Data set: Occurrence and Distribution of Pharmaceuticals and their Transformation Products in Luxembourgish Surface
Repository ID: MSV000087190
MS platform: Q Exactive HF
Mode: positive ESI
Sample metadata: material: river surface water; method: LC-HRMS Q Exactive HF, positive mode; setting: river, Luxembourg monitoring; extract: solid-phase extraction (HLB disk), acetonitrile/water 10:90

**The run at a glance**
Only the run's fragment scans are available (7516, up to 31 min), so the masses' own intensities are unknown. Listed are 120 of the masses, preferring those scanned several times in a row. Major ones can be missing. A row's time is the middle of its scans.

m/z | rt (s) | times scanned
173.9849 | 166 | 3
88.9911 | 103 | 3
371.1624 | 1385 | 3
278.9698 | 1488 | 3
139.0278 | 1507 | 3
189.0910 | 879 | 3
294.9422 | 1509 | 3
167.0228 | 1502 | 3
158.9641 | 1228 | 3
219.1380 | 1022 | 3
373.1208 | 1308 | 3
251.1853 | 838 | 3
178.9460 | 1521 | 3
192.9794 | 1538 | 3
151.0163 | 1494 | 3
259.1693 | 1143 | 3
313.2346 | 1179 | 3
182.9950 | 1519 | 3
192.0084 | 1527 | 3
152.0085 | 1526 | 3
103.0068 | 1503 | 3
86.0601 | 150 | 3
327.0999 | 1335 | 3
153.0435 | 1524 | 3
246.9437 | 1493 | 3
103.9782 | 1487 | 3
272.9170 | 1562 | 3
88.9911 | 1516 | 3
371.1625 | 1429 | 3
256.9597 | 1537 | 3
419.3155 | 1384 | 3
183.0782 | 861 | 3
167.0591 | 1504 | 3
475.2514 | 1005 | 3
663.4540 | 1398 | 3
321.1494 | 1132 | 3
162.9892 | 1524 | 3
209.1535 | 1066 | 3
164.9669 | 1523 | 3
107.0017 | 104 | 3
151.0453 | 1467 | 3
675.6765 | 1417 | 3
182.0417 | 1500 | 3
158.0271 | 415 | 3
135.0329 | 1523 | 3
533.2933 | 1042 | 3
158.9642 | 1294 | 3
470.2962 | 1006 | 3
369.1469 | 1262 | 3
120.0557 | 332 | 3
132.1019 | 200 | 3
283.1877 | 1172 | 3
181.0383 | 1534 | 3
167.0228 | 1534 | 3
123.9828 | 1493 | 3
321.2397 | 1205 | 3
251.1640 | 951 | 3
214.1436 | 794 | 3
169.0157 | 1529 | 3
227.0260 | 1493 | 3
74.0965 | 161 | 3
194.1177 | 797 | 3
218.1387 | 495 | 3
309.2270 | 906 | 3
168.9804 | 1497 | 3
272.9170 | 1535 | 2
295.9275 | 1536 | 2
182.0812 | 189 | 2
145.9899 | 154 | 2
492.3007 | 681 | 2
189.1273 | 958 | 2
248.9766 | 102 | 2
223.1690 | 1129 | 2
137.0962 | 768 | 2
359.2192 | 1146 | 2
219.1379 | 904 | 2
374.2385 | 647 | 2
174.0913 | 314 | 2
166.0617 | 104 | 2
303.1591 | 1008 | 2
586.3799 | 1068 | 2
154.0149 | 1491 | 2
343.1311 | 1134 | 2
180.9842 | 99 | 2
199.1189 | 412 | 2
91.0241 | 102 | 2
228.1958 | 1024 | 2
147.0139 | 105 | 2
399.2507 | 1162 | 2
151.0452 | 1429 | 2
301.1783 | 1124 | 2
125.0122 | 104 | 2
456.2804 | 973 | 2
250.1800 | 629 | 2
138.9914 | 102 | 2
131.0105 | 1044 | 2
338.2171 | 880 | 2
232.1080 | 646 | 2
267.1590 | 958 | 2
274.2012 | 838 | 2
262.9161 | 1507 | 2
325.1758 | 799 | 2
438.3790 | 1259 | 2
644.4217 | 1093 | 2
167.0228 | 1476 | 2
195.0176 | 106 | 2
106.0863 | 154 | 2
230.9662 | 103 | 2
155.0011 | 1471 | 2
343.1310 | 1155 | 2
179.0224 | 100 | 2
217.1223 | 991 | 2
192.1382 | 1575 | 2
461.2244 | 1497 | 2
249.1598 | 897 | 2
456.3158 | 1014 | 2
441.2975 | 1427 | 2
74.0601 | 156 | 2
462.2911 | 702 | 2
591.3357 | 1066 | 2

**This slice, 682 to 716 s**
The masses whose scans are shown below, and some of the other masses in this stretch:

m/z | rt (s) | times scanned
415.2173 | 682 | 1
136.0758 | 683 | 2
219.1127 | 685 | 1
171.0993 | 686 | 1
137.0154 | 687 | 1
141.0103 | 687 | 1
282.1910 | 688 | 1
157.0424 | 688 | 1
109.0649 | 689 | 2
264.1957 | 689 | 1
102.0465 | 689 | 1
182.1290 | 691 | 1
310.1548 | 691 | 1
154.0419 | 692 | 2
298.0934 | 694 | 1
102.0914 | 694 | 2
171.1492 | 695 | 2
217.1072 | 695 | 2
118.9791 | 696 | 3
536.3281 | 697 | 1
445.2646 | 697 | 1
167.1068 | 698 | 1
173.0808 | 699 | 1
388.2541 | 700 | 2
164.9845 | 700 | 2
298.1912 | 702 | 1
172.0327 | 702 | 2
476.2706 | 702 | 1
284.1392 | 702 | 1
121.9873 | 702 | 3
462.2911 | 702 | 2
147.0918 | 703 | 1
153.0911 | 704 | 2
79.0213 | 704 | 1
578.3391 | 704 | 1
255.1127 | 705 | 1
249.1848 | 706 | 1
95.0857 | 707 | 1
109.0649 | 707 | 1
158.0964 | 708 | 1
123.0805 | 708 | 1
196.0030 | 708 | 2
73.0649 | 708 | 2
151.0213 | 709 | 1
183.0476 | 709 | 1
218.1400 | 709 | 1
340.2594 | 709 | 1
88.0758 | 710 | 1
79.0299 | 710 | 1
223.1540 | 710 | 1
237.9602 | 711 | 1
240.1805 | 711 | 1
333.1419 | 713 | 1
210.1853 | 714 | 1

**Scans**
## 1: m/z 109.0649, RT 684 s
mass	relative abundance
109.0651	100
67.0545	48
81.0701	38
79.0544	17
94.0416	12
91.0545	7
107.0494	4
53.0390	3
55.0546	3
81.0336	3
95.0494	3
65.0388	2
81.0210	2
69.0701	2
The ion is C7H9O+.
Peak assignments:
- 53.0390 C4H5+ (loss of C3H4O)
- 55.0546 C4H7+ (loss of C3H2O)
- 65.0388 C5H5+ (loss of C2H4O)
- 67.0545 C5H7+ (loss of C2H2O)
- 79.0544 C6H7+ (loss of CH2O)
- 81.0336 C5H5O+ (loss of C2H4)
- 81.0701 C6H9+ (loss of CO)
- 91.0545 C7H7+ (loss of H2O)
- 94.0416 C6H6O+•
- 95.0494 C6H7O+ (loss of CH2)
- 109.0651 precursor

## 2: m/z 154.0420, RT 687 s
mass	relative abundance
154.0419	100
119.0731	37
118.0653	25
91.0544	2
The ion is C8H9ClN+.
Peak assignments:
- 91.0544 C7H7+ (loss of CH2ClN)
- 118.0653 C8H8N+ (loss of HCl)
- 119.0731 C8H9N+•
- 154.0419 precursor
Possible structures for C8H8ClN [M+H]+ (probability):
- 5-chloro-2,3-dihydro-1H-indole, Clc1ccc2c(c1)CCN2 12%
- 4-chloro-2,3-dihydro-1H-indole, Clc1cccc2c1CCN2 8%
- 7-chloro-2,3-dihydro-1H-indole, Clc1cccc2c1NCC2 7%
- 6-chloro-2,3-dihydro-1H-indole, Clc1ccc2c(c1)NCC2 3%
- not listed 70%

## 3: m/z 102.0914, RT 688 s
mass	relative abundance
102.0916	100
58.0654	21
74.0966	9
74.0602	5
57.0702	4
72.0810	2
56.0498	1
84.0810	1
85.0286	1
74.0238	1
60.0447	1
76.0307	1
The ion is C5H12NO+.
Peak assignments:
- 56.0498 C3H6N+ (loss of C2H6O)
- 57.0702 C4H9+ (loss of CH3NO)
- 58.0654 C3H8N+ (loss of C2H4O)
- 72.0810 C4H10N+ (loss of CH2O)
- 74.0602 C3H8NO+ (loss of C2H4)
- 74.0966 C4H12N+ (loss of CO)
- 84.0810 C5H10N+ (loss of H2O)
- 102.0916 precursor

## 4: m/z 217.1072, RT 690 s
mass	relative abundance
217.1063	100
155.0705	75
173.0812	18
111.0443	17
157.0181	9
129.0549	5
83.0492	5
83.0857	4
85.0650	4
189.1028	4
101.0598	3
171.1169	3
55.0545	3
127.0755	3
The ion is C10H17O5+.
Peak assignments:
- 83.0492 C5H7O+
- 83.0857 C6H11+
- 85.0650 C5H9O+
- 101.0598 C5H9O2+
- 111.0443 C6H7O2+
- 129.0549 C6H9O3+ (loss of C4H8O2)
- 155.0705 C8H11O3+ (loss of C2H6O2)
- 173.0812 C8H13O4+ (loss of C2H4O)
- 217.1063 precursor

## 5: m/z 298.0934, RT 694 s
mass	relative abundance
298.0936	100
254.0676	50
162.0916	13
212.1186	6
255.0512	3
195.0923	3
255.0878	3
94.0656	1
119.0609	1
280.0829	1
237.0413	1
Likely formula C14H11N5O3 ([M+H]+, ion C14H12N5O3+).
Peak assignments:
- 195.0923 C13H11N2+
- 254.0676 C12H8N5O2+ (loss of C2H4O)
- 255.0512 C12H7N4O3+ (loss of C2H5N)
- 255.0878 C13H11N4O2+ (loss of HNCO)
- 298.0936 precursor

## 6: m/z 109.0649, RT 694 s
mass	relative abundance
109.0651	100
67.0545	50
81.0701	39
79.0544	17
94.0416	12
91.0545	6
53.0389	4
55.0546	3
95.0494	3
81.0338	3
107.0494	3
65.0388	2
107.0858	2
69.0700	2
The ion is C7H9O+.
Peak assignments:
- 53.0389 C4H5+ (loss of C3H4O)
- 55.0546 C4H7+ (loss of C3H2O)
- 65.0388 C5H5+ (loss of C2H4O)
- 67.0545 C5H7+ (loss of C2H2O)
- 79.0544 C6H7+ (loss of CH2O)
- 81.0338 C5H5O+ (loss of C2H4)
- 81.0701 C6H9+ (loss of CO)
- 91.0545 C7H7+ (loss of H2O)
- 94.0416 C6H6O+•
- 95.0494 C6H7O+ (loss of CH2)
- 109.0651 precursor

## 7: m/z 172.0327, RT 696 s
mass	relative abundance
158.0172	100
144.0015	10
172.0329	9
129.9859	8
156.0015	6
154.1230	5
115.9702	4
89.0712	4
Reads as metal adduct ion.

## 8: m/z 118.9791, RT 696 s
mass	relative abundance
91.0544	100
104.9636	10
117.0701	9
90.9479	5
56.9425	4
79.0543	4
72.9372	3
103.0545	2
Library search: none. Formula: undetermined.

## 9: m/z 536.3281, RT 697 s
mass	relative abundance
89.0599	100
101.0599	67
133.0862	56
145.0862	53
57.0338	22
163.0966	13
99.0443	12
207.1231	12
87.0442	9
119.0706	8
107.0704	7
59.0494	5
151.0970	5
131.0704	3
Likely formula C22H46O13 ([M+NH4]+, ion C22H50NO13+).
Peak assignments:
- 57.0338 C3H5O+
- 59.0494 C3H7O+
- 87.0442 C4H7O2+
- 89.0599 C4H9O2+
- 99.0443 C5H7O2+
- 101.0599 C5H9O2+
- 107.0704 C4H11O3+
- 119.0706 C5H11O3+
- 133.0862 C6H13O3+
- 145.0862 C7H13O3+
- 151.0970 C6H15O4+
- 163.0966 C7H15O4+
- 207.1231 C9H19O5+
Possible structures for C22H46O13 [M+NH4]+ (probability):
- OCCOCCOCCOCCOCC(O)COCC(O)COCCOCCOCCOCCO (in silico) 9%
- OCCOCCOCCOCC(O)COCCOCCOCC(O)COCCOCCOCCO (in silico) 5%
- OCCOCC(COCCO)(COCCO)COCC(COCCO)(COCCO)COCCO 3%
- not listed 83%

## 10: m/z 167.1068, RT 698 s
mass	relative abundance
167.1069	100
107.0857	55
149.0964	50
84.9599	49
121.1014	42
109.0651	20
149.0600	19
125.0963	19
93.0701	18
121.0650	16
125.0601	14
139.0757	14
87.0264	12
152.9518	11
The ion is C10H15O2+.
Peak assignments:
- 93.0701 C7H9+ (loss of C3H6O2)
- 107.0857 C8H11+ (loss of C2H4O2)
- 109.0651 C7H9O+ (loss of C3H6O)
- 121.0650 C8H9O+ (loss of C2H6O)
- 121.1014 C9H13+ (loss of CH2O2)
- 125.0601 C7H9O2+ (loss of C3H6)
- 125.0963 C8H13O+ (loss of C2H2O)
- 139.0757 C8H11O2+ (loss of C2H4)
- 149.0964 C10H13O+ (loss of H2O)
- 167.1069 precursor

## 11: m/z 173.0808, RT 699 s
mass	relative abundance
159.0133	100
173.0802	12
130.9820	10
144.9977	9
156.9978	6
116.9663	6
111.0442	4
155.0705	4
Tentative composition C8H13O4+. May be an in-source fragment. Some main peaks are unassigned, so the spectrum may be mixed.

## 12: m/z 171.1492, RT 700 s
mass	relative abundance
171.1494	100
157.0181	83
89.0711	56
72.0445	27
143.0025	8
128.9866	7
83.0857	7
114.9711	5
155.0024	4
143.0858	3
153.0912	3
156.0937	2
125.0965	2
Tentative composition C9H19N2O+.
Peak assignments:
- 72.0445 C3H6NO+ (loss of C6H13N)
- 83.0857 C6H11+ (loss of C3H8N2O)
- 89.0711 C3H9N2O+ (loss of C6H10)
- 171.1494 precursor

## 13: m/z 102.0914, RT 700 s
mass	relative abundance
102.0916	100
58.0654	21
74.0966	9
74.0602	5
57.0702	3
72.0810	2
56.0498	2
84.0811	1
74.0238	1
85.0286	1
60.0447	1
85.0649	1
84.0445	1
The ion is C5H12NO+.
Peak assignments:
- 56.0498 C3H6N+ (loss of C2H6O)
- 57.0702 C4H9+ (loss of CH3NO)
- 58.0654 C3H8N+ (loss of C2H4O)
- 72.0810 C4H10N+ (loss of CH2O)
- 74.0602 C3H8NO+ (loss of C2H4)
- 74.0966 C4H12N+ (loss of CO)
- 84.0811 C5H10N+ (loss of H2O)
- 102.0916 precursor

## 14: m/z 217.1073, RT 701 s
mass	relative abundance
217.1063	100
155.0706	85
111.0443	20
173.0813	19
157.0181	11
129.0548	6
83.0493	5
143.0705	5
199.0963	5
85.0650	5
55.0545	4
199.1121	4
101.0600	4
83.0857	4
The ion is C10H17O5+.
Peak assignments:
- 55.0545 C4H7+
- 83.0493 C5H7O+
- 83.0857 C6H11+
- 85.0650 C5H9O+
- 101.0600 C5H9O2+
- 111.0443 C6H7O2+
- 129.0548 C6H9O3+ (loss of C4H8O2)
- 143.0705 C7H11O3+ (loss of C3H6O2)
- 155.0706 C8H11O3+ (loss of C2H6O2)
- 173.0813 C8H13O4+ (loss of C2H4O)
- 199.0963 C10H15O4+ (loss of H2O)
- 217.1063 precursor

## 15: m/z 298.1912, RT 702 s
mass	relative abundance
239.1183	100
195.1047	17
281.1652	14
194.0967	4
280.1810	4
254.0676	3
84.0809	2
[M+H]+ of C18H23N3O, probably mono-isopropyl-disopyramide, CC(C)NCCC(C(N)=O)(c1ccccc1)c1ccccn1. Class: Pyridines and derivatives.
Peak assignments:
- 194.0967 C14H12N+
- 195.1047 C14H13N+•
- 239.1183 C15H15N2O+ from *CCC(C(N)=O)(c1ccccc1)c1ccccn1
- 281.1652 C18H21N2O+ (loss of NH3)
Possible structures for C18H23N3O [M+H]+ (probability):
- mono-isopropyl-disopyramide, CC(C)NCCC(C(N)=O)(c1ccccc1)c1ccccn1 79%
- not listed 21%

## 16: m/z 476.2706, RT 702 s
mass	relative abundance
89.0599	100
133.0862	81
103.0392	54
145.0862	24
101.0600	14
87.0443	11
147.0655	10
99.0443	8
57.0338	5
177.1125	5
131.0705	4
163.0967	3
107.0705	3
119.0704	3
Likely formula C19H38O12 ([M+NH4]+, ion C19H42NO12+).
Peak assignments:
- 57.0338 C3H5O+
- 87.0443 C4H7O2+
- 89.0599 C4H9O2+
- 99.0443 C5H7O2+
- 101.0600 C5H9O2+
- 103.0392 C4H7O3+
- 133.0862 C6H13O3+
- 145.0862 C7H13O3+
- 147.0655 C6H11O4+
- 177.1125 C8H17O4+

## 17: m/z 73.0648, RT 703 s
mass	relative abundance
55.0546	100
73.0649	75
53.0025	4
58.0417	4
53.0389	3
Likely formula C4H8O ([M+H]+, ion C4H9O+). Class: Organooxygen compounds.
Peak assignments:
- 55.0546 C4H7+ (loss of H2O)
- 73.0649 precursor
Possible structures for C4H8O [M+H]+ (probability):
- Butanone, CCC(C)=O 47%
- 2-methylpropanal, CC(C)C=O 11%
- not listed 42%

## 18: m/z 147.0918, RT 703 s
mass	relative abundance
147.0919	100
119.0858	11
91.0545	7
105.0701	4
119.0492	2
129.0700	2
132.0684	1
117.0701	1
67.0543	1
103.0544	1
Likely formula C9H10N2 ([M+H]+, ion C9H11N2+).

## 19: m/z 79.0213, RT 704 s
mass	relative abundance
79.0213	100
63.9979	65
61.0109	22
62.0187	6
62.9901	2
[M+H]+ of C2H6OS: Dimethyl sulfoxide, C[S+](C)[O-].
Peak assignments:
- 61.0109 C2H5S+ (loss of H2O)
- 79.0213 precursor
Possible structures for C2H6OS [M+H]+ (probability):
- Dimethyl sulfoxide, C[S+](C)[O-] 90%
- not listed 10%

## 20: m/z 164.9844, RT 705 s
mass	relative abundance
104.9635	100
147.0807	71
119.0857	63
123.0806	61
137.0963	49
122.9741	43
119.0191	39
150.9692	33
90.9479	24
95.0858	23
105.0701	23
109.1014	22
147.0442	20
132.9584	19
Likely iron adduct ion: FeC3H9O4+. A better scan would help confirm this.

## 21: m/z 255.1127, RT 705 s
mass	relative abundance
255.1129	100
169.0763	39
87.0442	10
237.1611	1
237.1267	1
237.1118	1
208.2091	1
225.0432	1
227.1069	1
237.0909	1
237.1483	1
Tentative composition C15H15N2O2+.
Peak assignments:
- 87.0442 C4H7O2+
- 169.0763 C11H9N2+ (loss of C4H6O2)
- 255.1129 precursor

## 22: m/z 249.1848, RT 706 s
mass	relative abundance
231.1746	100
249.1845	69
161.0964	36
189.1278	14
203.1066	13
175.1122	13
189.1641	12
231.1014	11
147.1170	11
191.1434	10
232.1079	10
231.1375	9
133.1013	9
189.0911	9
Likely formula C16H24O2 ([M+H]+, ion C16H25O2+).
Peak assignments:
- 133.1013 C10H13+
- 147.1170 C11H15+
- 161.0964 C11H13O+ (loss of C5H12O)
- 175.1122 C12H15O+ (loss of C4H10O)
- 189.1278 C13H17O+ (loss of C3H8O)
- 189.1641 C14H21+ (loss of C2H4O2)
- 191.1434 C13H19O+ (loss of C3H6O)
- 231.1746 C16H23O+ (loss of H2O)
- 249.1845 precursor

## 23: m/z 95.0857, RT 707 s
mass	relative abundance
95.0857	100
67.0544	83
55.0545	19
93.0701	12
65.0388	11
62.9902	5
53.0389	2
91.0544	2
The ion is C7H11+.
Peak assignments:
- 55.0545 C4H7+ (loss of C3H4)
- 65.0388 C5H5+ (loss of C2H6)
- 67.0544 C5H7+ (loss of C2H4)
- 95.0857 precursor

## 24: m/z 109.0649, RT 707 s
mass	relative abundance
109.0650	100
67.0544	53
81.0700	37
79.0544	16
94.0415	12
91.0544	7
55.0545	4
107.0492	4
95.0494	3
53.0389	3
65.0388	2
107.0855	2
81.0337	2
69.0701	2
The ion is C7H9O+.
Peak assignments:
- 53.0389 C4H5+ (loss of C3H4O)
- 55.0545 C4H7+ (loss of C3H2O)
- 65.0388 C5H5+ (loss of C2H4O)
- 67.0544 C5H7+ (loss of C2H2O)
- 79.0544 C6H7+ (loss of CH2O)
- 81.0700 C6H9+ (loss of CO)
- 91.0544 C7H7+ (loss of H2O)
- 94.0415 C6H6O+•
- 95.0494 C6H7O+ (loss of CH2)
- 109.0650 precursor

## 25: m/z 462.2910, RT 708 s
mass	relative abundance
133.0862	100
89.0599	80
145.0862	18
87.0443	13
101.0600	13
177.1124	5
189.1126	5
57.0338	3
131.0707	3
Likely formula C19H40O11 ([M+NH4]+, ion C19H44NO11+). Class: Glycerolipids.
Peak assignments:
- 87.0443 C4H7O2+
- 89.0599 C4H9O2+
- 101.0600 C5H9O2+
- 133.0862 C6H13O3+
- 145.0862 C7H13O3+
- 177.1124 C8H17O4+
- 189.1126 C9H17O4+
Possible structures for C19H40O11 [M+NH4]+ (probability):
- OCCOCCOCCOCCOCC(O)COCCOCCOCCOCCO (in silico) 6%
- OCCOCCOCCOCCOCCOCC(O)COCCOCCOCCO (in silico) 5%
- not listed 89%

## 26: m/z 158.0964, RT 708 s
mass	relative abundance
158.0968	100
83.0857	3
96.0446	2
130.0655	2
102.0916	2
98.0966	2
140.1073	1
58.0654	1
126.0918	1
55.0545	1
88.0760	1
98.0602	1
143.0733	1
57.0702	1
Tentative composition C11H12N+.

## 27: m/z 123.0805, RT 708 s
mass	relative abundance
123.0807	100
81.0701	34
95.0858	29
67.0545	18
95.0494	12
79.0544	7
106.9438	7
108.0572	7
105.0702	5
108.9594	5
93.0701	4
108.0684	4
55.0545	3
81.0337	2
The ion is C8H11O+.
Peak assignments:
- 55.0545 C4H7+ (loss of C4H4O)
- 67.0545 C5H7+ (loss of C3H4O)
- 79.0544 C6H7+ (loss of C2H4O)
- 81.0337 C5H5O+ (loss of C3H6)
- 81.0701 C6H9+ (loss of C2H2O)
- 93.0701 C7H9+ (loss of CH2O)
- 95.0494 C6H7O+ (loss of C2H4)
- 95.0858 C7H11+ (loss of CO)
- 105.0702 C8H9+ (loss of H2O)
- 108.0572 C7H8O+•
- 123.0807 precursor

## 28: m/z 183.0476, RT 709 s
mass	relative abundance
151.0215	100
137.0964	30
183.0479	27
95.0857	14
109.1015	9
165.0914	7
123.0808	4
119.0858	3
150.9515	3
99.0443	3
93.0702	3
Tentative composition C9H11O2S+.
Peak assignments:
- 95.0857 C7H11+ (loss of C2O2S)
- 151.0215 C8H7OS+ (loss of CH4O)
- 183.0479 precursor

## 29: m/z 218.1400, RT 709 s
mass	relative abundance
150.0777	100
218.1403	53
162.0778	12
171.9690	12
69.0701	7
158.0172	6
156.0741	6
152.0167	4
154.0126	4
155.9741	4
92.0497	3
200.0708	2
Tentative composition C11H16N5+. This spectrum alone may not be enough to confirm it.
Peak assignments:
- 69.0701 C5H9+
- 150.0777 C6H8N5+ (loss of C5H8)
- 162.0778 C7H8N5+ (loss of C4H8)
- 218.1403 precursor
Possible structures for C11H15N5 [M+H]+ (probability):
- 9-methyl-N-(3-methylbut-2-enyl)purin-6-amine, CC(C)=CCNc1ncnc2c1ncn2C 27%
- CC(C)=CCNc1ncnc2c1cnn2C 13%
- N-methyl-N-(3-methylbut-2-enyl)-7H-purin-6-amine, CC(C)=CCN(C)c1ncnc2nc[nH]c12 3%
- not listed 57%

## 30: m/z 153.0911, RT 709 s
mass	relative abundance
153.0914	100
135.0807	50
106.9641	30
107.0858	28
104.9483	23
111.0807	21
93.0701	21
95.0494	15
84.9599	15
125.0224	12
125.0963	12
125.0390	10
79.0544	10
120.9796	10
The ion is C9H13O2+.
Peak assignments:
- 79.0544 C6H7+ (loss of C3H6O2)
- 93.0701 C7H9+ (loss of C2H4O2)
- 95.0494 C6H7O+ (loss of C3H6O)
- 107.0858 C8H11+ (loss of CH2O2)
- 111.0807 C7H11O+ (loss of C2H2O)
- 125.0963 C8H13O+ (loss of CO)
- 135.0807 C9H11O+ (loss of H2O)
- 153.0914 precursor

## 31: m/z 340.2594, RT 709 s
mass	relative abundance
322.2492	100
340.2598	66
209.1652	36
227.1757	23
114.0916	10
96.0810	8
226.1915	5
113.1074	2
[M+H]+ of C18H33N3O3, probably O=C1CCCCCNC(=O)CCCCCNC(=O)CCCCCN1.
Peak assignments:
- 96.0810 C6H10N+
- 114.0916 C6H12NO+
- 209.1652 C12H21N2O+
- 226.1915 C12H24N3O+
- 227.1757 C12H23N2O2+
- 322.2492 C18H32N3O2+ (loss of H2O)
- 340.2598 precursor
Possible structures for C18H33N3O3 [M+H]+ (probability):
- O=C1CCCCCNC(=O)CCCCCNC(=O)CCCCCN1 74%
- not listed 26%

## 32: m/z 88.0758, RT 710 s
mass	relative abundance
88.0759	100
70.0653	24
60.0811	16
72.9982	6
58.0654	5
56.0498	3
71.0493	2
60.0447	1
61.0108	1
The ion is C4H10NO+.
Peak assignments:
- 56.0498 C3H6N+ (loss of CH4O)
- 58.0654 C3H8N+ (loss of CH2O)
- 60.0447 C2H6NO+ (loss of C2H4)
- 60.0811 C3H10N+ (loss of CO)
- 70.0653 C4H8N+ (loss of H2O)
- 71.0493 C4H7O+ (loss of NH3)
- 88.0759 precursor

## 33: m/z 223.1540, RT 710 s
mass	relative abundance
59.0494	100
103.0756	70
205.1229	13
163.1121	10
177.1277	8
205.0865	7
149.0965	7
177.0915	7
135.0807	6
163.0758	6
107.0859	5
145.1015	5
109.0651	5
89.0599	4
[M+H]+ of C10H22O5; best candidate, uncertain: Tetraglyme, COCCOCCOCCOCCOC. Class: Organooxygen compounds.
Peak assignments:
- 59.0494 C3H7O+
- 89.0599 C4H9O2+
- 103.0756 C5H11O2+
- 107.0859 C8H11+
- 109.0651 C7H9O+
- 135.0807 C9H11O+
Possible structures for C10H22O5 [M+H]+ (probability):
- Tetraglyme, COCCOCCOCCOCCOC 63%
- not listed 37%

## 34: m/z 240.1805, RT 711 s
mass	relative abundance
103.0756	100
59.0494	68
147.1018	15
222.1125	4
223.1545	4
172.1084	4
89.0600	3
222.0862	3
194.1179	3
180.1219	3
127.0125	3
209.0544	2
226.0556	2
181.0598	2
Comes out with scan 33, and together they fit one molecule, C10H22O5, as [M+H]+ there and [M+NH4]+ here. [M+NH4]+ of C10H22O5: Tetraglyme, COCCOCCOCCOCCOC.
Peak assignments:
- 59.0494 C3H7O+
- 103.0756 C5H11O2+ from *CCOCCOC
- 147.1018 C7H15O3+ from *CCOCCOCCOC
Possible structures for C10H22O5 [M+NH4]+ (probability):
- Tetraglyme, COCCOCCOCCOCCOC 96%
- not listed 4%

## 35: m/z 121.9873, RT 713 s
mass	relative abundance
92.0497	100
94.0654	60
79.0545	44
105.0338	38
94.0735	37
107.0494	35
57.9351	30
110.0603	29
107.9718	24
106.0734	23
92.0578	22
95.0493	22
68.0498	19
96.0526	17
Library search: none. Formula: undetermined.

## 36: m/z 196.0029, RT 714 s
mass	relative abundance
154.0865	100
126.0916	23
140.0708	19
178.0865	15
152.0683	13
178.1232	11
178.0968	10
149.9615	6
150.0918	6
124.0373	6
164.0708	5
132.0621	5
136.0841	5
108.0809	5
Likely iron adduct ion: FeC4H12O5+. A better scan would help confirm this.

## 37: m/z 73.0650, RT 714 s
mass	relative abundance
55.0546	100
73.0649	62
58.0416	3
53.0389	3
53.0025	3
Likely formula C4H8O ([M+H]+, ion C4H9O+). Class: Organooxygen compounds.
Peak assignments:
- 55.0546 C4H7+ (loss of H2O)
- 73.0649 precursor
Possible structures for C4H8O [M+H]+ (probability):
- Butanone, CCC(C)=O 47%
- 2-methylpropanal, CC(C)C=O 11%
- not listed 42%

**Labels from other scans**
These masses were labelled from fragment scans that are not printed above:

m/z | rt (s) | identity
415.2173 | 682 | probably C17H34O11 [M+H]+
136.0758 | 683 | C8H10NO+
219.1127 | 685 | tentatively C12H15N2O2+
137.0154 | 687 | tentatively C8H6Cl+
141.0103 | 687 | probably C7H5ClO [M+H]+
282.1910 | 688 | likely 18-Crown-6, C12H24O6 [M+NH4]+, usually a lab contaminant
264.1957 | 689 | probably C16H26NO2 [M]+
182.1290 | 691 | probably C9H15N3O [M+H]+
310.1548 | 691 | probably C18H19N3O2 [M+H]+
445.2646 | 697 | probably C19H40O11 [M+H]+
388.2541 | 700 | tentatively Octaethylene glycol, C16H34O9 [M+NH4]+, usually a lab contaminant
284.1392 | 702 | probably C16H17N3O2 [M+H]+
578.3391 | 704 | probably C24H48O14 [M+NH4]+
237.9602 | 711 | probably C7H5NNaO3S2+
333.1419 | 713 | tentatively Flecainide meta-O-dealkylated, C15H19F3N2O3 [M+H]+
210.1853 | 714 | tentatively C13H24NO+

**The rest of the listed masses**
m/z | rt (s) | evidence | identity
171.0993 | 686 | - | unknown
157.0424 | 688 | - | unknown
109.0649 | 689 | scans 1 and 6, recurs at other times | C7H9O+ (perhaps background, or a peak's tail)
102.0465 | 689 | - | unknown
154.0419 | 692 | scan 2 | C8H9ClN+
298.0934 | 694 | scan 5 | probably C14H11N5O3 [M+H]+
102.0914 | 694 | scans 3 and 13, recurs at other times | C5H12NO+ (perhaps background, or a peak's tail)
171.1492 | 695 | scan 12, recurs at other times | tentatively C9H19N2O+ (perhaps background, or a peak's tail)
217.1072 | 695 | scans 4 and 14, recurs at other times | C10H17O5+ (perhaps background, or a peak's tail)
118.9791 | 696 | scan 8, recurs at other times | unknown (perhaps background, or a peak's tail)
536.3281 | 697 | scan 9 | probably C22H46O13 [M+NH4]+
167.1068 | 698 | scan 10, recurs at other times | C10H15O2+ (perhaps background, or a peak's tail)
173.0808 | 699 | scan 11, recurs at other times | tentatively C8H13O4+ (the spectrum may be mixed) (perhaps background, or a peak's tail)
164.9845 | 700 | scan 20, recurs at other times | probably an iron adduct ion (perhaps background, or a peak's tail)
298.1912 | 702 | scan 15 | likely mono-isopropyl-disopyramide, C18H23N3O [M+H]+
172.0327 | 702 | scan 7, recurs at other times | probably a metal adduct ion (perhaps background, or a peak's tail)
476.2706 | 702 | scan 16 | probably C19H38O12 [M+NH4]+
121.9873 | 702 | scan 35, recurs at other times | unknown (perhaps background, or a peak's tail)
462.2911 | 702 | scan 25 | probably C19H40O11 [M+NH4]+, in a PEG-type series, so probably a contaminant
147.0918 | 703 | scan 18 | probably C9H10N2 [M+H]+
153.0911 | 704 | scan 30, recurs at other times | C9H13O2+ (perhaps background, or a peak's tail)
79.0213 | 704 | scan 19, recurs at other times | Dimethyl sulfoxide, C2H6OS [M+H]+, usually a lab contaminant (perhaps background, or a peak's tail)
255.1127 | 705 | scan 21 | tentatively C15H15N2O2+
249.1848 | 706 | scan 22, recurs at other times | probably C16H24O2 [M+H]+ (perhaps background, or a peak's tail)
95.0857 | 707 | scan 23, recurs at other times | C7H11+ (perhaps background, or a peak's tail)
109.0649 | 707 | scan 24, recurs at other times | C7H9O+ (perhaps background, or a peak's tail)
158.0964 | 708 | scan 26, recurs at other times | tentatively C11H12N+ (perhaps background, or a peak's tail)
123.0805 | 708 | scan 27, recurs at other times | C8H11O+ (perhaps background, or a peak's tail)
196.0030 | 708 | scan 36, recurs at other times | probably an iron adduct ion (perhaps background, or a peak's tail)
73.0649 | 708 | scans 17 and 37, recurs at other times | probably C4H8O [M+H]+ (perhaps background, or a peak's tail)
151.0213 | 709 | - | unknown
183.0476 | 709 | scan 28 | tentatively C9H11O2S+
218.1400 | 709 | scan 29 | tentatively C11H16N5+
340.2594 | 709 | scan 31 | likely O=C1CCCCCNC(=O)CCCCCNC(=O)CCCCCN1, C18H33N3O3 [M+H]+, usually a lab contaminant
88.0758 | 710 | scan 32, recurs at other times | C4H10NO+ (perhaps background, or a peak's tail)
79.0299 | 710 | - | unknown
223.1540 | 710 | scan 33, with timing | probably [M+H]+ of the molecule that gives 240.1805 (Tetraglyme), usually a lab contaminant
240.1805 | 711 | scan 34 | Tetraglyme, C10H22O5 [M+NH4]+, usually a lab contaminant

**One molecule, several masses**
- At 711 s, 2 masses probably come from one molecule, Tetraglyme (C10H22O5), usually a lab contaminant: 240.1805 [M+NH4]+ and 223.1540 [M+H]+.